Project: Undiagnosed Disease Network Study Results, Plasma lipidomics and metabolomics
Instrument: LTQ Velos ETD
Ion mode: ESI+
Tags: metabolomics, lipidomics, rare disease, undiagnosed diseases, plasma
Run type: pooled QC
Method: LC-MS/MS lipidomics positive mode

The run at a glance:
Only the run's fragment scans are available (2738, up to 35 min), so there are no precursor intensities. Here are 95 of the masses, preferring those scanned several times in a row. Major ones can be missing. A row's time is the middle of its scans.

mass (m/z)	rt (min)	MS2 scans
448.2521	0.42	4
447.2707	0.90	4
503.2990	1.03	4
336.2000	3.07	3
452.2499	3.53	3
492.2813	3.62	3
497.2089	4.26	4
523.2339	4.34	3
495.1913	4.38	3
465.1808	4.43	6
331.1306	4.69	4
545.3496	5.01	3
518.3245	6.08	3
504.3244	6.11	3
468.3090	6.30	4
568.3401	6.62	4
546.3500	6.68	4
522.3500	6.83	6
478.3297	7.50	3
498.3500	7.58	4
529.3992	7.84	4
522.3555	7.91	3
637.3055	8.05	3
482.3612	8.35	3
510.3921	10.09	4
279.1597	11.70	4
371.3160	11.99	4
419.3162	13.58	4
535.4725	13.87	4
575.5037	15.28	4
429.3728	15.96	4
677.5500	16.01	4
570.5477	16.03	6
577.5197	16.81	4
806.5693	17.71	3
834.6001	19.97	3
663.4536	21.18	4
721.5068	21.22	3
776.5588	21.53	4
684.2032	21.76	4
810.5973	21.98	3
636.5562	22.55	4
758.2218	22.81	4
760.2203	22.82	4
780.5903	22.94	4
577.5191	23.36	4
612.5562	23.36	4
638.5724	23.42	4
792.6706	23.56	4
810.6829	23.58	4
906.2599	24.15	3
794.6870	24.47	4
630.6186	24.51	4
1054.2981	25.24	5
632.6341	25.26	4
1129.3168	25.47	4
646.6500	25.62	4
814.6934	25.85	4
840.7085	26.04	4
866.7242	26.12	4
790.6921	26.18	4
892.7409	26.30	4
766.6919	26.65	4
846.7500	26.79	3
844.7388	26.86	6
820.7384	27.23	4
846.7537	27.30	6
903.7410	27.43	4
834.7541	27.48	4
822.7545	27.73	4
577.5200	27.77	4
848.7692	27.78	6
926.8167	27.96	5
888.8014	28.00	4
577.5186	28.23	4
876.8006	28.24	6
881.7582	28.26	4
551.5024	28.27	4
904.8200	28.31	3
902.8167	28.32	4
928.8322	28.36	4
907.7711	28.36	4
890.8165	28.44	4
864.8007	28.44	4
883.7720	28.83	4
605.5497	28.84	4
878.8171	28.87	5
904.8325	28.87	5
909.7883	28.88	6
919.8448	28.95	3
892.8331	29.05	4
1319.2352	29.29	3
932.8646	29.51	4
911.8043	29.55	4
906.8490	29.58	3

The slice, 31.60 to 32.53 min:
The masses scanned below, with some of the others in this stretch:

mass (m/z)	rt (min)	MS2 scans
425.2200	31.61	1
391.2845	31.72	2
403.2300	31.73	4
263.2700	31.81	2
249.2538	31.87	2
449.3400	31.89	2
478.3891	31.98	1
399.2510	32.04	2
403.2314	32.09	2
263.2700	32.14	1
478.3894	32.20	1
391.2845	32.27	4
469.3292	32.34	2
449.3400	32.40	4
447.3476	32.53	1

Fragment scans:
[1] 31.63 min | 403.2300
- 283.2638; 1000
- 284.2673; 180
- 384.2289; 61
Formula candidates: C24H35O3S+, score 0.08.

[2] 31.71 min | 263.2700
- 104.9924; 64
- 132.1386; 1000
Best ion formula, uncertain: C14H35N2O2+.
Peaks:
- 132.1386 C7H18NO+

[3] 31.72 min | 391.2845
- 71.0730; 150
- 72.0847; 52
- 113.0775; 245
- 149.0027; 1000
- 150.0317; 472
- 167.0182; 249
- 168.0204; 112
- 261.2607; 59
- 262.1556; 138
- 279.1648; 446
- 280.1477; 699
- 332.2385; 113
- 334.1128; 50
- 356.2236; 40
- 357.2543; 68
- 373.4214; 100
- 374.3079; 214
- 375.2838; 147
Best ion formula, uncertain: C24H39O4+. A better scan would help confirm this. Much of the strong signal is not assigned to this ion.

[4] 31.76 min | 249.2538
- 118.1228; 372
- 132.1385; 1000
Fragments with one fitting formula: 132.1385 C7H18NO+, 118.1228 C6H16NO+.

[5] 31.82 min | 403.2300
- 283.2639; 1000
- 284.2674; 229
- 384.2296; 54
Formula candidates: C24H35O3S+, score 0.40.

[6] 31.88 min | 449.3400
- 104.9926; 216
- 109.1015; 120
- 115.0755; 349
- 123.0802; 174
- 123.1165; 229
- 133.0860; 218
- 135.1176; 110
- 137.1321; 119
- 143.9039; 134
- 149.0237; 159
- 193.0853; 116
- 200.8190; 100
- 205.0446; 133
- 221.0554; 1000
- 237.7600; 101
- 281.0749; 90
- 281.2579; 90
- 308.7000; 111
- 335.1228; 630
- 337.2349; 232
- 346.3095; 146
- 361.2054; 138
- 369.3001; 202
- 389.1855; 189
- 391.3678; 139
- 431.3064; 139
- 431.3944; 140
Best ion formula, uncertain: C26H45N2O4+. A better scan would help confirm this.

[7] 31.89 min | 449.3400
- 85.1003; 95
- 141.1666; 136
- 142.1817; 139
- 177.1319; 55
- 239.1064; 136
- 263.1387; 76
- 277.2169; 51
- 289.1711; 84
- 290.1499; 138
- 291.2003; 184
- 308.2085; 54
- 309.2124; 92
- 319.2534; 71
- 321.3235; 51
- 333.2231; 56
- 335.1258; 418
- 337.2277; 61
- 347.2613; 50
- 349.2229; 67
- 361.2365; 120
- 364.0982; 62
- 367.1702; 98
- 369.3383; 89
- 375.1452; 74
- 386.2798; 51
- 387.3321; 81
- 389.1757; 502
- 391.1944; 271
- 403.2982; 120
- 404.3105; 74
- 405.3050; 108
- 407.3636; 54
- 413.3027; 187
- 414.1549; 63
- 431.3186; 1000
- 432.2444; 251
Best ion formula, uncertain: C26H45N2O4+. A better scan would help confirm this. Much of the strong signal is not assigned to this ion.

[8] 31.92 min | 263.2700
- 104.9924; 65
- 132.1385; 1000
Best ion formula, uncertain: C14H35N2O2+.
Peaks:
- 132.1385 C7H18NO+

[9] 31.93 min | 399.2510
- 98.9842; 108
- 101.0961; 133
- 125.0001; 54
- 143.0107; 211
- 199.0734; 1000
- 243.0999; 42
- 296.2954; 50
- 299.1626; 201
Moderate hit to Tri(butoxyethyl)phosphate, CCCCOCCOP(=O)(OCCOCCCC)OCCOCCCC; C18H39O7P as [M+H]+. The formula is firmer than the structure.
Peaks:
- 98.9842 H4O4P+
- 101.0961 C6H13O+
- 125.0001 C2H6O4P+
- 143.0107 C2H8O5P+
- 199.0734 C6H16O5P+
- 243.0999 C8H20O6P+
- 299.1626 C12H28O6P+

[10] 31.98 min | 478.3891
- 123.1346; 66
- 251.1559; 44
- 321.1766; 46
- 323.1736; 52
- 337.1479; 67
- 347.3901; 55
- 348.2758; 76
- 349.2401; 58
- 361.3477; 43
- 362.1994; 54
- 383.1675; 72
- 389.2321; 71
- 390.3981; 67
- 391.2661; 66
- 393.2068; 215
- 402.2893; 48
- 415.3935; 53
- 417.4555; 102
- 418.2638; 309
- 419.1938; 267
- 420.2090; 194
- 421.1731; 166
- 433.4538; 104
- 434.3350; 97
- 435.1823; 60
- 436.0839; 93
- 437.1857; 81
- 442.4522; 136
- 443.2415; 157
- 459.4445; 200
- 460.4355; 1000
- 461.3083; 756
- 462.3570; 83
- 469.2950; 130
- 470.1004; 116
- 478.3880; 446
Best ion formula, uncertain: C29H52NO4+. A better scan would help confirm this. Much of the strong signal is not assigned to this ion.

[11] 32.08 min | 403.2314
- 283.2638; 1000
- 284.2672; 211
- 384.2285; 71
Formula candidates: C20H35O8+, score 0.09.

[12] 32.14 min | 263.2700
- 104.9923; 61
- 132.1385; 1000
Best ion formula, uncertain: C14H35N2O2+.
Peaks:
- 132.1385 C7H18NO+

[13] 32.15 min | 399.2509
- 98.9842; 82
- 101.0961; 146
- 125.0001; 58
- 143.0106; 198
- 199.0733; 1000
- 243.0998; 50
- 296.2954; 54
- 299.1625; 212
[M+H]+ of C18H39O7P. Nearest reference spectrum Tri(butoxyethyl)phosphate, CCCCOCCOP(=O)(OCCOCCCC)OCCOCCCC; the fit is partial, so an isomer is as likely.
Peaks:
- 98.9842 H4O4P+
- 101.0961 C6H13O+
- 125.0001 C2H6O4P+
- 143.0106 C2H8O5P+
- 199.0733 C6H16O5P+
- 243.0998 C8H20O6P+
- 299.1625 C12H28O6P+

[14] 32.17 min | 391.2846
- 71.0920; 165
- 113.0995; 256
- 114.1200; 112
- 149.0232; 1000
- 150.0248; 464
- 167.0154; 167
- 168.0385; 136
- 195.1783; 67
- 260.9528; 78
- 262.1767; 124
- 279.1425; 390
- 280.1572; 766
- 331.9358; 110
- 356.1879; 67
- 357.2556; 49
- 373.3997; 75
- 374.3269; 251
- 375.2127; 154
Best ion formula, uncertain: C24H39O4+. Much of the strong signal is not assigned to this ion.

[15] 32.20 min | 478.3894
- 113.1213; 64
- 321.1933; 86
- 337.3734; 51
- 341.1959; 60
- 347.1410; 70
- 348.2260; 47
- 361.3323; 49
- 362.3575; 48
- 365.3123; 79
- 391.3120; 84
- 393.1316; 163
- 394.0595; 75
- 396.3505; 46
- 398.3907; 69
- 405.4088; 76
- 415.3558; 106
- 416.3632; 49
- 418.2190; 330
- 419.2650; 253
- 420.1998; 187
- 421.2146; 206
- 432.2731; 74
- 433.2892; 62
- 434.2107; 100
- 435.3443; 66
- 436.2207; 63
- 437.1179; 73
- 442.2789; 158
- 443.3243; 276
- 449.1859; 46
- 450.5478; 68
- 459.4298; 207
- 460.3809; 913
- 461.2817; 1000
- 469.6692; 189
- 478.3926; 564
Best ion formula, uncertain: C29H52NO4+. Much of the strong signal is not assigned to this ion.

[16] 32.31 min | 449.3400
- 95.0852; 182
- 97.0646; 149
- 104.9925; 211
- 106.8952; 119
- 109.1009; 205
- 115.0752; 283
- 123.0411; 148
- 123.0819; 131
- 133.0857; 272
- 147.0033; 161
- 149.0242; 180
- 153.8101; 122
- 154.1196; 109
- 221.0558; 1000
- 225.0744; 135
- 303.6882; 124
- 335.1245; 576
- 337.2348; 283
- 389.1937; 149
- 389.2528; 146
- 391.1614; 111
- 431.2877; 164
Best ion formula, uncertain: C26H45N2O4+. A better scan would help confirm this.

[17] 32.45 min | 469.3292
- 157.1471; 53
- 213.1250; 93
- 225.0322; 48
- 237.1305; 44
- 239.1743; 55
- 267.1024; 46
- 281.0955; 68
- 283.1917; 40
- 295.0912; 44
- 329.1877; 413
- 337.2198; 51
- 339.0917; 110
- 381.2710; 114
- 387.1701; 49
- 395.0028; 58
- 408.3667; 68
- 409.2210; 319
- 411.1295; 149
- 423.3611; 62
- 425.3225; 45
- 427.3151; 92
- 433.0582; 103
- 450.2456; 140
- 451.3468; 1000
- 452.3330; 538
Best ion formula, uncertain: C28H46NaO4+. This ion alone may not settle the call.

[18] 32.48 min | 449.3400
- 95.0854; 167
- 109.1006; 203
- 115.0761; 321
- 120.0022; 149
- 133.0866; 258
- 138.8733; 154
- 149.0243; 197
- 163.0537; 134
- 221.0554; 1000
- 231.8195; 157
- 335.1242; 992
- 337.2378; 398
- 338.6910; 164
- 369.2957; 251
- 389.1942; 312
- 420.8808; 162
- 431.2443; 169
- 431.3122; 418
Best ion formula, uncertain: C26H45N2O4+. A better scan would help confirm this.

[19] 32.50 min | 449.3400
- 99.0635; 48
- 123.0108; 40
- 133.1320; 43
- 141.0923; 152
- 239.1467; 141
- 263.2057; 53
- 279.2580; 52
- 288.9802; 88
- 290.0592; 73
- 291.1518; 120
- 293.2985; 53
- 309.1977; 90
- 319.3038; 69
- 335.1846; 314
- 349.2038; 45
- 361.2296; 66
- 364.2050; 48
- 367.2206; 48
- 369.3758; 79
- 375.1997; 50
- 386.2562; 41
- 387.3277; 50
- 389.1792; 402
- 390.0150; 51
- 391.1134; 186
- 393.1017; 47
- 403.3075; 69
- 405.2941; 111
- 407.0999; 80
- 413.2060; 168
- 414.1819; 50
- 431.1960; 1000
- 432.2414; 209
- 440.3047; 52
Best ion formula, uncertain: C26H45N2O4+. A better scan would help confirm this. Much of the strong signal is not assigned to this ion.

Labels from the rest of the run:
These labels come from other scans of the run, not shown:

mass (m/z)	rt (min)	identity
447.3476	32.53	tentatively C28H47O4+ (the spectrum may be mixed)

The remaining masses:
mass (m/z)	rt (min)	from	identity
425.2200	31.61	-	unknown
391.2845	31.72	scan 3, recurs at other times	tentatively C24H39O4+ (the spectrum may be mixed) (perhaps background, or a peak's tail)
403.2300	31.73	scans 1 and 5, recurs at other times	unknown (perhaps background, or a peak's tail)
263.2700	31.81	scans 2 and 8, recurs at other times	tentatively C14H35N2O2+ (perhaps background, or a peak's tail)
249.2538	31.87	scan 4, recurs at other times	unknown (perhaps background, or a peak's tail)
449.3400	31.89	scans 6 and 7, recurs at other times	tentatively C26H45N2O4+ (perhaps background, or a peak's tail)
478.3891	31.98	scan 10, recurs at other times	tentatively C29H52NO4+ (the spectrum may be mixed) (perhaps background, or a peak's tail)
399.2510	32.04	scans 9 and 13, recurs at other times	tentatively Tri(butoxyethyl)phosphate or an isomer, C18H39O7P [M+H]+, usually a lab contaminant (perhaps background, or a peak's tail)
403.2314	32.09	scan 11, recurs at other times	unknown (perhaps background, or a peak's tail)
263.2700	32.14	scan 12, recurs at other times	tentatively C14H35N2O2+ (perhaps background, or a peak's tail)
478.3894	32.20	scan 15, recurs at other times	tentatively C29H52NO4+ (the spectrum may be mixed) (perhaps background, or a peak's tail)
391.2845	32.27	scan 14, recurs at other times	tentatively C24H39O4+ (the spectrum may be mixed) (perhaps background, or a peak's tail)
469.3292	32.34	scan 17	tentatively C28H46NaO4+
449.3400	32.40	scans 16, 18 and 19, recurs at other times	tentatively C26H45N2O4+ (perhaps background, or a peak's tail)